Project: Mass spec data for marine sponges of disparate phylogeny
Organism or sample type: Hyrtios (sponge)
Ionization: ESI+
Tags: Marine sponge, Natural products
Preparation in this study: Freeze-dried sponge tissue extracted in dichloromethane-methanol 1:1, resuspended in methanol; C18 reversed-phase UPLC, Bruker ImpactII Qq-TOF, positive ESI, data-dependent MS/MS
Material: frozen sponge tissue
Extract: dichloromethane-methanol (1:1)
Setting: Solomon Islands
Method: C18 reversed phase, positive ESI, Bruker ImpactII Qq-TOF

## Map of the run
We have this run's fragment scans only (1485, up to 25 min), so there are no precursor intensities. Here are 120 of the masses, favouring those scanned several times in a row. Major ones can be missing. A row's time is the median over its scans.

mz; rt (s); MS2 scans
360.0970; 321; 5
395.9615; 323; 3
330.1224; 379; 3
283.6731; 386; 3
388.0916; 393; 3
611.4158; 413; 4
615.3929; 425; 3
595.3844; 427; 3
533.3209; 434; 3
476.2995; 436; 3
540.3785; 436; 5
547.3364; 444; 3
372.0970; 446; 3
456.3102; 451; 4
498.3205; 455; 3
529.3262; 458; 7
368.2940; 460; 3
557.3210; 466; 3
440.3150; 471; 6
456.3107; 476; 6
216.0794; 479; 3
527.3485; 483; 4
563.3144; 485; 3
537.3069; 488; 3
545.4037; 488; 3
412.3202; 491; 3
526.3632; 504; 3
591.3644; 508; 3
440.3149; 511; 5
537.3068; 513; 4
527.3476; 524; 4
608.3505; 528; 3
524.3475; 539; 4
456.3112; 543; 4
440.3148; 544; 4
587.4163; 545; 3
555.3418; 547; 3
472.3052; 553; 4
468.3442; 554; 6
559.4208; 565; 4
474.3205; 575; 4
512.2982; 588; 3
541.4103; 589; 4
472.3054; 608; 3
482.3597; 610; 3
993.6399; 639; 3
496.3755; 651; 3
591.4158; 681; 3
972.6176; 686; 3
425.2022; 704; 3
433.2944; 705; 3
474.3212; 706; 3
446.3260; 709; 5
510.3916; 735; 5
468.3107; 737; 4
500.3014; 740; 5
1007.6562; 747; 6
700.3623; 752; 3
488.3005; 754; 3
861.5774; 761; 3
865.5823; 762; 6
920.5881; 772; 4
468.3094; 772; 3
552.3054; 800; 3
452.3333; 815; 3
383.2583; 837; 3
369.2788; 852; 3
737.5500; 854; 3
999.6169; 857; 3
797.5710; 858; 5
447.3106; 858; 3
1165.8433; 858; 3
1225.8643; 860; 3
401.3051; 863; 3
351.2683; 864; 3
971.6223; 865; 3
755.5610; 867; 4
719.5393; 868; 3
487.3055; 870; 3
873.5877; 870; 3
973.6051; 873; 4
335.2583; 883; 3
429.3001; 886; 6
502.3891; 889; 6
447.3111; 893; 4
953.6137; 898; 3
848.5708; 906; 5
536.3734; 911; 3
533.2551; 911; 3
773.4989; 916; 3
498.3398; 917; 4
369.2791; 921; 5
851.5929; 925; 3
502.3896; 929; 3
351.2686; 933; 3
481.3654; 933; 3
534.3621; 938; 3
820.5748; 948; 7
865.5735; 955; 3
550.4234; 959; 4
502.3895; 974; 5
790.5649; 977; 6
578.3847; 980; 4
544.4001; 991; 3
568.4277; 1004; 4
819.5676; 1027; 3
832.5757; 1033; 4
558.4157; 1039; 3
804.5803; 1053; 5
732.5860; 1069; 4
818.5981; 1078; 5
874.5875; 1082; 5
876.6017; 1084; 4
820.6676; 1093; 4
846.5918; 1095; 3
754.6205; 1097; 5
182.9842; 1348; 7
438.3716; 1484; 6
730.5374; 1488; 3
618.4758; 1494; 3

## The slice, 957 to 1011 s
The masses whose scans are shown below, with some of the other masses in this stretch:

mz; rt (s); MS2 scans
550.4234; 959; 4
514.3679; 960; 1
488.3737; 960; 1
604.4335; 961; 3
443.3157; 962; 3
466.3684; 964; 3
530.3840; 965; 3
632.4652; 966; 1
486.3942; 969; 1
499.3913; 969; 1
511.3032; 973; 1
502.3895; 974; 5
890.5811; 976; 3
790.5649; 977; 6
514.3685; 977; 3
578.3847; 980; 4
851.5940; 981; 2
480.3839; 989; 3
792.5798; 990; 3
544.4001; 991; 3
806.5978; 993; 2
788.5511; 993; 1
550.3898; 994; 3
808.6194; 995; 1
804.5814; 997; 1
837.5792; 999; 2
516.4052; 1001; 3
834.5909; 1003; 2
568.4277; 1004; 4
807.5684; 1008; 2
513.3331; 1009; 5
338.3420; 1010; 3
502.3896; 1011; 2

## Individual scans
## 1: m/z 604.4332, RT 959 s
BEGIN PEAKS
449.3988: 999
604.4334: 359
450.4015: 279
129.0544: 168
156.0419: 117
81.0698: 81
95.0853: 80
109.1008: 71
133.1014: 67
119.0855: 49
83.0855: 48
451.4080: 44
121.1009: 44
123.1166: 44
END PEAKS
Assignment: Ion C32H63NO7P+, likely [M+H]+ of C32H62NO7P; structure open. Class: Glycerophospholipids.
Peaks:
- 81.0698 C6H9+
- 83.0855 C6H11+
- 95.0853 C7H11+
- 109.1008 C8H13+
- 119.0855 C9H11+
- 121.1009 C9H13+
- 123.1166 C9H15+
- 129.0544 C6H9O3+
- 133.1014 C10H13+
- 156.0419 C3H11NO4P+
- 449.3988 C29H53O3+ (loss of C3H10NO4P)
- 604.4334 C32H63NO7P+ precursor
Possible structures for C32H62NO7P [M+H]+ (probability):
- 0.18 CCCCCCCCCCCCCCCCC=CCCC=CCCCC(=O)OCC(O)COP(=O)(O)OCCNC (in silico)
- 0.82 none of these

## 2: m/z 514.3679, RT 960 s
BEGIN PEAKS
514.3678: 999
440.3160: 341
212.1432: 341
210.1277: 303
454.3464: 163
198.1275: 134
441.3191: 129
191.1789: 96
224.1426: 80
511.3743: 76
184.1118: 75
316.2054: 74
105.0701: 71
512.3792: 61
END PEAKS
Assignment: Ion C35H48NO2+, likely [M+H]+ of C35H47NO2; structure open.
Peaks:
- 105.0701 C8H9+
- 184.1118 C13H14N+
- 198.1275 C14H16N+
- 210.1277 C15H16N+
- 212.1432 C15H18N+
- 224.1426 C16H18N+
- 316.2054 C23H26N+ (loss of C12H22O2)
- 454.3464 C33H44N+ (loss of C2H4O2)
- 514.3678 C35H48NO2+ precursor
Possible structures for C35H47NO2 [M+H]+ (probability):
- 0.44 CC(=O)OC1CC2C3(C)CCCC(C)(C)C3CCC2(C)C2C=Cc3cn(CCc4ccccc4)cc3C12C
- 0.56 none of these

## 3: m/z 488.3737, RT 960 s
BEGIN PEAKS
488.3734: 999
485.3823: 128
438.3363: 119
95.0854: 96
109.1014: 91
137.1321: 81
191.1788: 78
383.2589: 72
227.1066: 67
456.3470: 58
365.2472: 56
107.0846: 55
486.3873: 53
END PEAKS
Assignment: Ion formula C30H50NO4+; adduct and structure open. This scan alone may not settle the call.
Peaks:
- 95.0854 C7H11+
- 107.0846 C8H11+
- 109.1014 C8H13+
- 137.1321 C10H17+
- 227.1066 C15H15O2+
- 438.3363 C29H44NO2+
- 456.3470 C29H46NO3+ (loss of CH4O)
- 488.3734 C30H50NO4+ precursor
Possible structures for C30H49NO4 [M+H]+ (probability):
- 0.13 CC(O)C(C(=O)O)C(CCc1ccccc1)C(CCN)CCCCC=CC(O)CC1CCCCC1
- 0.05 CC(C)C1CCC2(C)C3CCC45CCCC4C2(CCC(O)C2(C)COC4(C)CCC2O4)C1N5C3O
- 0.04 CC(C)C1CCC2(C)C3CCC45CCCC4C2(CCC2C4(C)CCC(O)C2(C)C(O)O4)C1[N+]5([O-])C3 (in silico)
- 0.78 none of these

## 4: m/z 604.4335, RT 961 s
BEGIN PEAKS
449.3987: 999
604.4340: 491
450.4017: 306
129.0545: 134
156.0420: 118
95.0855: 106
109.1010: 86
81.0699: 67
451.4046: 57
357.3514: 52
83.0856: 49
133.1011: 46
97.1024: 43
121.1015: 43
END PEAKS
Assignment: Ion C32H63NO7P+, likely [M+H]+ of C32H62NO7P; structure open. Class: Glycerophospholipids.
Peaks:
- 81.0699 C6H9+
- 83.0856 C6H11+
- 95.0855 C7H11+
- 109.1010 C8H13+
- 121.1015 C9H13+
- 129.0545 C6H9O3+
- 133.1011 C10H13+
- 156.0420 C3H11NO4P+
- 357.3514 C26H45+
- 449.3987 C29H53O3+ (loss of C3H10NO4P)
- 604.4340 C32H63NO7P+ precursor
Possible structures for C32H62NO7P [M+H]+ (probability):
- 0.18 CCCCCCCCCCCCCCCCC=CCCC=CCCCC(=O)OCC(O)COP(=O)(O)OCCNC (in silico)
- 0.82 none of these

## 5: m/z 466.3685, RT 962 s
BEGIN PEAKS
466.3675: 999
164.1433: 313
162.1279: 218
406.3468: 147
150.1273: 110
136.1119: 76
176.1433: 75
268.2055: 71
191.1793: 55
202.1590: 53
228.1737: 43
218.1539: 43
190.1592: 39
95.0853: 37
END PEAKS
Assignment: Ion C31H48NO2+, likely [M+H]+ of C31H47NO2; structure open.
Peaks:
- 95.0853 C7H11+
- 136.1119 C9H14N+
- 150.1273 C10H16N+
- 162.1279 C11H16N+
- 164.1433 C11H18N+
- 176.1433 C12H18N+
- 190.1592 C13H20N+
- 202.1590 C14H20N+
- 218.1539 C14H20NO+
- 228.1737 C16H22N+
- 268.2055 C19H26N+ (loss of C12H22O2)
- 406.3468 C29H44N+ (loss of C2H4O2)
- 466.3675 C31H48NO2+ precursor
Possible structures for C31H47NO2 [M+H]+ (probability):
- 0.21 CC(=O)OC1CC2C3(C)CCCC(C)(C)C3CCC2(C)C2C=Cc3cn(CC(C)C)cc3C12C
- 0.04 C=C(C)C1CCC2(C)C(CC=C3C4CC(C)(C)CCC4(C(=O)OC)CCC32C)C1(C)CCC#N
- 0.04 CC1(C)CCC2(C)CCC3(C)C(C(=O)CC4C5(C)Cc6cnoc6C(C)(C)C5CCC43C)C2C1
- 0.71 none of these

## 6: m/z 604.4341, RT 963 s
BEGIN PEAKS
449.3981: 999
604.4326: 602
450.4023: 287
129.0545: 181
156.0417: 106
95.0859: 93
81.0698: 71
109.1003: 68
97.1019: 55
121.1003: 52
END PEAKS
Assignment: Ion C32H63NO7P+, likely [M+H]+ of C32H62NO7P; structure open. Class: Glycerophospholipids.
Peaks:
- 81.0698 C6H9+
- 95.0859 C7H11+
- 97.1019 C7H13+
- 109.1003 C8H13+
- 121.1003 C9H13+
- 129.0545 C6H9O3+
- 156.0417 C3H11NO4P+
- 449.3981 C29H53O3+ (loss of C3H10NO4P)
- 604.4326 C32H63NO7P+ precursor
Possible structures for C32H62NO7P [M+H]+ (probability):
- 0.18 CCCCCCCCCCCCCCCCC=CCCC=CCCCC(=O)OCC(O)COP(=O)(O)OCCNC (in silico)
- 0.82 none of these

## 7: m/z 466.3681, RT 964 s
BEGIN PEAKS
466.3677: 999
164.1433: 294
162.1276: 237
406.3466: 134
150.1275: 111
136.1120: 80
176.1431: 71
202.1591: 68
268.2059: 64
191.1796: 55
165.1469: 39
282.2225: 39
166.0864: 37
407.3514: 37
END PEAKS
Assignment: Ion C31H48NO2+, likely [M+H]+ of C31H47NO2; structure open.
Peaks:
- 136.1120 C9H14N+
- 150.1275 C10H16N+
- 162.1276 C11H16N+
- 164.1433 C11H18N+
- 166.0864 C9H12NO2+
- 176.1431 C12H18N+
- 202.1591 C14H20N+
- 268.2059 C19H26N+ (loss of C12H22O2)
- 282.2225 C20H28N+ (loss of C11H20O2)
- 406.3466 C29H44N+ (loss of C2H4O2)
- 466.3677 C31H48NO2+ precursor
Possible structures for C31H47NO2 [M+H]+ (probability):
- 0.22 CC(=O)OC1CC2C3(C)CCCC(C)(C)C3CCC2(C)C2C=Cc3cn(CC(C)C)cc3C12C
- 0.04 C=C(C)C1CCC2(C)C(CC=C3C4CC(C)(C)CCC4(C(=O)OC)CCC32C)C1(C)CCC#N
- 0.04 CC1(C)CCC2(C)CCC3(C)C(C(=O)CC4C5(C)Cc6cnoc6C(C)(C)C5CCC43C)C2C1
- 0.70 none of these

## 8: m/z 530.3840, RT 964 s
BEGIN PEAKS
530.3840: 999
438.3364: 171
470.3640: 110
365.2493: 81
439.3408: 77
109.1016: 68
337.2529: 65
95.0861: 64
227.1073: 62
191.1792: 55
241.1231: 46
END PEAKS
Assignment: Ion C32H52NO5+, likely [M+H]+ of C32H51NO5; structure open.
Peaks:
- 95.0861 C7H11+
- 109.1016 C8H13+
- 227.1073 C15H15O2+
- 241.1231 C16H17O2+
- 337.2529 C24H33O+ (loss of C8H19NO4)
- 438.3364 C29H44NO2+ (loss of C3H8O3)
- 470.3640 C30H48NO3+ (loss of C2H4O2)
- 530.3840 C32H52NO5+ precursor

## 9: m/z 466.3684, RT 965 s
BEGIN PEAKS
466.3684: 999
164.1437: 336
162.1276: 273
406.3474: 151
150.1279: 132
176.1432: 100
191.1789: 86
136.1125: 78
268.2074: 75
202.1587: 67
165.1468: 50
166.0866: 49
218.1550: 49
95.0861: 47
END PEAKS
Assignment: Ion C31H48NO2+, likely [M+H]+ of C31H47NO2; structure open.
Peaks:
- 95.0861 C7H11+
- 136.1125 C9H14N+
- 150.1279 C10H16N+
- 162.1276 C11H16N+
- 164.1437 C11H18N+
- 166.0866 C9H12NO2+
- 176.1432 C12H18N+
- 202.1587 C14H20N+
- 218.1550 C14H20NO+
- 268.2074 C19H26N+ (loss of C12H22O2)
- 406.3474 C29H44N+ (loss of C2H4O2)
- 466.3684 C31H48NO2+ precursor
Possible structures for C31H47NO2 [M+H]+ (probability):
- 0.22 CC(=O)OC1CC2C3(C)CCCC(C)(C)C3CCC2(C)C2C=Cc3cn(CC(C)C)cc3C12C
- 0.04 C=C(C)C1CCC2(C)C(CC=C3C4CC(C)(C)CCC4(C(=O)OC)CCC32C)C1(C)CCC#N
- 0.04 CC1(C)CCC2(C)CCC3(C)C(C(=O)CC4C5(C)Cc6cnoc6C(C)(C)C5CCC43C)C2C1
- 0.70 none of these

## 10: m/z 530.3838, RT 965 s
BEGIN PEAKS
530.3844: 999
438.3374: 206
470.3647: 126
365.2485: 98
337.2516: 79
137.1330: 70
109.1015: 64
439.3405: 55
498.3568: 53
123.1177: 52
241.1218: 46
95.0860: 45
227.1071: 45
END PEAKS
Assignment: Ion C32H52NO5+, likely [M+H]+ of C32H51NO5; structure open.
Peaks:
- 95.0860 C7H11+
- 109.1015 C8H13+
- 123.1177 C9H15+
- 137.1330 C10H17+
- 227.1071 C15H15O2+
- 241.1218 C16H17O2+
- 337.2516 C24H33O+ (loss of C8H19NO4)
- 438.3374 C29H44NO2+ (loss of C3H8O3)
- 470.3647 C30H48NO3+ (loss of C2H4O2)
- 498.3568 C31H48NO4+ (loss of CH4O)
- 530.3844 C32H52NO5+ precursor

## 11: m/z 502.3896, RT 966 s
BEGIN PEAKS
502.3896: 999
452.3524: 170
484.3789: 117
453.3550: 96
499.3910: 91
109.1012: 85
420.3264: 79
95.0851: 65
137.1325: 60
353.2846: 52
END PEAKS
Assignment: Best ion formula, uncertain: C31H52NO4+.
Peaks:
- 95.0851 C7H11+
- 109.1012 C8H13+
- 137.1325 C10H17+
- 353.2846 C25H37O+ (loss of C6H15NO3)
- 420.3264 C29H42NO+
- 452.3524 C30H46NO2+
- 484.3789 C31H50NO3+ (loss of H2O)
- 502.3896 C31H52NO4+ precursor

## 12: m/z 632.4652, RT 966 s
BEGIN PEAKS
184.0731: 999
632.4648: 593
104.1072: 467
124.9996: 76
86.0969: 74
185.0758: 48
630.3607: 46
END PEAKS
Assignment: Probably LPC 26:2, C34H66NO7P, as [M+H]+.
Peaks:
- 86.0969 C5H12N+
- 104.1072 C5H14NO+
- 124.9996 C2H6O4P+
- 184.0731 C5H15NO4P+
- 632.4648 C34H67NO7P+ precursor

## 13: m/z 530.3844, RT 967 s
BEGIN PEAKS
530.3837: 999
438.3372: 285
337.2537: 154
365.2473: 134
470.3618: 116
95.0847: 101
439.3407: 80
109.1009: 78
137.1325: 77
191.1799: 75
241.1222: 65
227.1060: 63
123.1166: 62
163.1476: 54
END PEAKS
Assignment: Ion C32H52NO5+, likely [M+H]+ of C32H51NO5; structure open.
Peaks:
- 95.0847 C7H11+
- 109.1009 C8H13+
- 123.1166 C9H15+
- 137.1325 C10H17+
- 163.1476 C12H19+
- 227.1060 C15H15O2+
- 241.1222 C16H17O2+
- 337.2537 C24H33O+ (loss of C8H19NO4)
- 438.3372 C29H44NO2+ (loss of C3H8O3)
- 470.3618 C30H48NO3+ (loss of C2H4O2)
- 530.3837 C32H52NO5+ precursor

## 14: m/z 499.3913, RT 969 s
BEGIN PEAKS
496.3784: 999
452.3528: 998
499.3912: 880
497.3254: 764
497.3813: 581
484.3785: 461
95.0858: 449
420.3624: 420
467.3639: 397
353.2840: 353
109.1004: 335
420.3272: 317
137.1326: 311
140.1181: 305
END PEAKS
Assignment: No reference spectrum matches. Formula: undetermined. Losses from the precursor: CH4O to 467.3639. Small ions: 137.1326 C10H17+, 95.0858 C7H11+.

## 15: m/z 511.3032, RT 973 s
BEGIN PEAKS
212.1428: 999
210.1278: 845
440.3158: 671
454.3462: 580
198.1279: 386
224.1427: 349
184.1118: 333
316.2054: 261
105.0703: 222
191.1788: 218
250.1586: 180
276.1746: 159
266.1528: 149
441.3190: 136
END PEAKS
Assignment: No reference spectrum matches. Formula: undetermined. Small ions: 105.0703 C8H9+.

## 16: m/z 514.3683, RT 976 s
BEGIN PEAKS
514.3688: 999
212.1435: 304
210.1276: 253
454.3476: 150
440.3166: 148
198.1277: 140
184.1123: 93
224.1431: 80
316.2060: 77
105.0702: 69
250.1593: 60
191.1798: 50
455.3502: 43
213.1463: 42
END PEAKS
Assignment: Ion C35H48NO2+, likely [M+H]+ of C35H47NO2; structure open.
Peaks:
- 105.0702 C8H9+
- 184.1123 C13H14N+
- 198.1277 C14H16N+
- 210.1276 C15H16N+
- 212.1435 C15H18N+
- 224.1431 C16H18N+
- 250.1593 C18H20N+
- 316.2060 C23H26N+ (loss of C12H22O2)
- 454.3476 C33H44N+ (loss of C2H4O2)
- 514.3688 C35H48NO2+ precursor
Possible structures for C35H47NO2 [M+H]+ (probability):
- 0.44 CC(=O)OC1CC2C3(C)CCCC(C)(C)C3CCC2(C)C2C=Cc3cn(CCc4ccccc4)cc3C12C
- 0.56 none of these

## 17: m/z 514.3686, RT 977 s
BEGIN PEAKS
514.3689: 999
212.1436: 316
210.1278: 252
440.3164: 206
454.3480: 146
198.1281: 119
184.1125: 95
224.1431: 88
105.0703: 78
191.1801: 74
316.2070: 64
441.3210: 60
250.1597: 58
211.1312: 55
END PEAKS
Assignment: Ion C35H48NO2+, likely [M+H]+ of C35H47NO2; structure open.
Peaks:
- 105.0703 C8H9+
- 184.1125 C13H14N+
- 198.1281 C14H16N+
- 210.1278 C15H16N+
- 212.1436 C15H18N+
- 224.1431 C16H18N+
- 250.1597 C18H20N+
- 316.2070 C23H26N+ (loss of C12H22O2)
- 454.3480 C33H44N+ (loss of C2H4O2)
- 514.3689 C35H48NO2+ precursor
Possible structures for C35H47NO2 [M+H]+ (probability):
- 0.44 CC(=O)OC1CC2C3(C)CCCC(C)(C)C3CCC2(C)C2C=Cc3cn(CCc4ccccc4)cc3C12C
- 0.56 none of these

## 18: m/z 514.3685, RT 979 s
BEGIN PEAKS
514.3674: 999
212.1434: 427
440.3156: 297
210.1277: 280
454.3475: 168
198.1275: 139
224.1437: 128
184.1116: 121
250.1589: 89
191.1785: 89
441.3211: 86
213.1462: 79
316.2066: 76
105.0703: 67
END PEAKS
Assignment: Ion C35H48NO2+, likely [M+H]+ of C35H47NO2; structure open.
Peaks:
- 105.0703 C8H9+
- 184.1116 C13H14N+
- 198.1275 C14H16N+
- 210.1277 C15H16N+
- 212.1434 C15H18N+
- 224.1437 C16H18N+
- 250.1589 C18H20N+
- 316.2066 C23H26N+ (loss of C12H22O2)
- 454.3475 C33H44N+ (loss of C2H4O2)
- 514.3674 C35H48NO2+ precursor
Possible structures for C35H47NO2 [M+H]+ (probability):
- 0.44 CC(=O)OC1CC2C3(C)CCCC(C)(C)C3CCC2(C)C2C=Cc3cn(CCc4ccccc4)cc3C12C
- 0.56 none of these

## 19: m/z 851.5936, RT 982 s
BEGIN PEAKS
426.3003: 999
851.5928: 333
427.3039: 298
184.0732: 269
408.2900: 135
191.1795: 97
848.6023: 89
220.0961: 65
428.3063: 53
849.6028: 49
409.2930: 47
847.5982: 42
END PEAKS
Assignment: Best ion formula, uncertain: C47H84N2O9P+. Another ion of the same compound would help confirm this.
Peaks:
- 184.0732 C5H15NO4P+
- 220.0961 C12H14NO3+
- 851.5928 C47H84N2O9P+ precursor

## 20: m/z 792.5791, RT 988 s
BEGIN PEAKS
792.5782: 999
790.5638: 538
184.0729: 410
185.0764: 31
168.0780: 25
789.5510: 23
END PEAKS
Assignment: Best ion formula, uncertain: C44H82NNaO7P+. The selected precursor is its M+2 isotope peak.

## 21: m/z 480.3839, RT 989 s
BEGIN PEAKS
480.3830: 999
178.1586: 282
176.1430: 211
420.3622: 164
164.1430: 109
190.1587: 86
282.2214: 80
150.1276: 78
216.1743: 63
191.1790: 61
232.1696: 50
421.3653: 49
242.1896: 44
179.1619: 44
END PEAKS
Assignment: [M+H]+ of C32H49NO2; a weak lead is CCC(C)Cn1cc2c(c1)C1(C)C(OC(C)=O)CC3C4(C)CCCC(C)(C)C4CCC3(C)C1C=C2 or something close to it. Class: Prenol lipids.
Peaks:
- 150.1276 C10H16N+
- 164.1430 C11H18N+
- 176.1430 C12H18N+
- 178.1586 C12H20N+
- 190.1587 C13H20N+
- 216.1743 C15H22N+
- 232.1696 C15H22NO+
- 242.1896 C17H24N+
- 282.2214 C20H28N+ (loss of C12H22O2)
- 420.3622 C30H46N+ (loss of C2H4O2)
- 480.3830 C32H50NO2+ precursor
Possible structures for C32H49NO2 [M+H]+ (probability):
- 0.18 CCC(C)Cn1cc2c(c1)C1(C)C(OC(C)=O)CC3C4(C)CCCC(C)(C)C4CCC3(C)C1C=C2
- 0.04 CC(=O)OC1CCC2(C)C(CCC3(C)C2CC=C2C4CC(C)(C)CCC4(C#N)CCC23C)C1(C)C
- 0.03 C=C(C)C1CCC2(C#N)CCC3(C)C(CCC4C5(C)CCC(OC(C)=O)C(C)(C)C5CCC43C)C12
- 0.75 none of these

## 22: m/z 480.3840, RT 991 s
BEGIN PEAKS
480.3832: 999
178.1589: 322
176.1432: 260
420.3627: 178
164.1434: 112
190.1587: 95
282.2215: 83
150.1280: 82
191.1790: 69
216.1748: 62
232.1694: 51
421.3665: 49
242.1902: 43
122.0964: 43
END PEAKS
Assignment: [M+H]+ of C32H49NO2; a weak lead is CCC(C)Cn1cc2c(c1)C1(C)C(OC(C)=O)CC3C4(C)CCCC(C)(C)C4CCC3(C)C1C=C2 or something close to it. Class: Prenol lipids.
Peaks:
- 122.0964 C8H12N+
- 150.1280 C10H16N+
- 164.1434 C11H18N+
- 176.1432 C12H18N+
- 178.1589 C12H20N+
- 190.1587 C13H20N+
- 216.1748 C15H22N+
- 232.1694 C15H22NO+
- 242.1902 C17H24N+
- 282.2215 C20H28N+ (loss of C12H22O2)
- 420.3627 C30H46N+ (loss of C2H4O2)
- 480.3832 C32H50NO2+ precursor
Possible structures for C32H49NO2 [M+H]+ (probability):
- 0.18 CCC(C)Cn1cc2c(c1)C1(C)C(OC(C)=O)CC3C4(C)CCCC(C)(C)C4CCC3(C)C1C=C2
- 0.04 CC(=O)OC1CCC2(C)C(CCC3(C)C2CC=C2C4CC(C)(C)CCC4(C#N)CCC23C)C1(C)C
- 0.03 C=C(C)C1CCC2(C#N)CCC3(C)C(CCC4C5(C)CCC(OC(C)=O)C(C)(C)C5CCC43C)C12
- 0.75 none of these

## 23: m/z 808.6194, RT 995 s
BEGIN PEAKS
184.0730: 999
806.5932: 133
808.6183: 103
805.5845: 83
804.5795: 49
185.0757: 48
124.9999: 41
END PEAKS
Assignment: Best ion formula, uncertain: C47H87NO7P+. Class: Glycerophospholipids.
Peaks:
- 124.9999 C2H6O4P+
- 184.0730 C5H15NO4P+
- 808.6183 C47H87NO7P+ precursor

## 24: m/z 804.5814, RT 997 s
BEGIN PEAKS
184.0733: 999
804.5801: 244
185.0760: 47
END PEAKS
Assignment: Best ion formula, uncertain: C43H83NO10P+.
Peaks:
- 184.0733 C5H15NO4P+
- 804.5801 C43H83NO10P+ precursor

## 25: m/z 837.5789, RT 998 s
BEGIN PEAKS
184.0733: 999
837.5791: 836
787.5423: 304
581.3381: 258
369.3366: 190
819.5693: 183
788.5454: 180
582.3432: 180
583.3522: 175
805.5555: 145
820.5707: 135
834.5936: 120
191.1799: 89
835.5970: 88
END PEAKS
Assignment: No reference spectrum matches. Formula: undetermined. Losses from the precursor: H2O to 819.5693, CH4O to 805.5555.

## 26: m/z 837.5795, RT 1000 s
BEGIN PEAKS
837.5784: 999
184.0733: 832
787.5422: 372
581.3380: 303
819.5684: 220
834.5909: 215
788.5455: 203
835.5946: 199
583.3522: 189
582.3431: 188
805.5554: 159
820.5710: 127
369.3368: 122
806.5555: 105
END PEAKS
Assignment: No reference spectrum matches. Formula: undetermined. Losses from the precursor: H2O to 819.5684, CH4O to 805.5554.

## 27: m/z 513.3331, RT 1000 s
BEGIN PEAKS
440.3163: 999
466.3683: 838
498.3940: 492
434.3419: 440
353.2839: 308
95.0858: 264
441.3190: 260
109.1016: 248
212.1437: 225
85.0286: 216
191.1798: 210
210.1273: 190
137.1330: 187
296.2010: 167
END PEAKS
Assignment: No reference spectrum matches. Formula: undetermined. Small ions: 137.1330 C10H17+, 109.1016 C8H13+, 95.0858 C7H11+, 85.0286 C4H5O2+.

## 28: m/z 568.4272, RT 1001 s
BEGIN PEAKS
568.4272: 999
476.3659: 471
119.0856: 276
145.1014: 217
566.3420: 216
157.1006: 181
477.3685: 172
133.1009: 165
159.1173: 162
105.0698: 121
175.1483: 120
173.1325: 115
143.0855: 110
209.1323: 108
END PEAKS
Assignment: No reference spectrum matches. Formula: undetermined. Small ions: 173.1325 C13H17+, 159.1173 C12H15+, 157.1006 C12H13+, 145.1014 C11H13+, 143.0855 C11H11+, 133.1009 C10H13+, 119.0856 C9H11+, 105.0698 C8H9+.

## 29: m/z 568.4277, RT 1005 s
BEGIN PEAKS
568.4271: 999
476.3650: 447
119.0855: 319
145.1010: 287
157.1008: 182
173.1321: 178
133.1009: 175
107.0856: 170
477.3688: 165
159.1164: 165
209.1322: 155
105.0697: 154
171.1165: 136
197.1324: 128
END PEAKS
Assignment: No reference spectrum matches. Formula: undetermined. Small ions: 173.1321 C13H17+, 171.1165 C13H15+, 159.1164 C12H15+, 157.1008 C12H13+, 145.1010 C11H13+, 133.1009 C10H13+, 119.0855 C9H11+, 107.0856 C8H11+, 105.0697 C8H9+.

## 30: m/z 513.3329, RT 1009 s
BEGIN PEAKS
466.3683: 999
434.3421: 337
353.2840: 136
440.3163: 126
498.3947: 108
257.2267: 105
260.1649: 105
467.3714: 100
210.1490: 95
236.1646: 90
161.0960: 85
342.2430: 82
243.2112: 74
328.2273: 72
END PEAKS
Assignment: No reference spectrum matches. Formula: undetermined.

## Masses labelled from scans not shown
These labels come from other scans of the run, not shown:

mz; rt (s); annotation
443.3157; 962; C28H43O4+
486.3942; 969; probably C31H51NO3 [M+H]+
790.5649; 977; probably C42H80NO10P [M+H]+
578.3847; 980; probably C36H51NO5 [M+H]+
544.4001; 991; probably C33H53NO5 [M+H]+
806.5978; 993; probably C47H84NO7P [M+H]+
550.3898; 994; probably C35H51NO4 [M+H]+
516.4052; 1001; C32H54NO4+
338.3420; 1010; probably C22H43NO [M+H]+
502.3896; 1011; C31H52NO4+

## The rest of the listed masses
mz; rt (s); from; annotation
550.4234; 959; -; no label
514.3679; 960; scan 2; probably C35H47NO2 [M+H]+
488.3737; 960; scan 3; probably C30H50NO4+
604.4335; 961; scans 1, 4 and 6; probably C32H62NO7P [M+H]+
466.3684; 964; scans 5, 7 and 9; probably C31H47NO2 [M+H]+
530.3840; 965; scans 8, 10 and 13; probably C32H51NO5 [M+H]+
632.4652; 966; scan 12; likely LPC 26:2, C34H66NO7P [M+H]+
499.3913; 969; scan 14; no label
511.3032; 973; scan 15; no label
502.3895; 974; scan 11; tentatively C31H52NO4+
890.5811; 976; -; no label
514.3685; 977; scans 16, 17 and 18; probably C35H47NO2 [M+H]+
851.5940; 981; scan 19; tentatively C47H84N2O9P+
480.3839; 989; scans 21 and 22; tentatively CCC(C)Cn1cc2c(c1)C1(C)C(OC(C)=O)CC3C4(C)CCCC(C)(C)C4CCC3(C)C1C=C2 or an isomer, C32H49NO2 [M+H]+
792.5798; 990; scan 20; perhaps an isotope peak of C44H82NNaO7P+
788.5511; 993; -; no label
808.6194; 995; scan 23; tentatively C47H87NO7P+
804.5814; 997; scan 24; tentatively C43H83NO10P+
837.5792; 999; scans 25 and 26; no label
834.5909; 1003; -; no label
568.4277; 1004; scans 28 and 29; no label
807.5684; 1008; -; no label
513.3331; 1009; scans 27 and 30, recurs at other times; no label (perhaps background, or a peak's tail)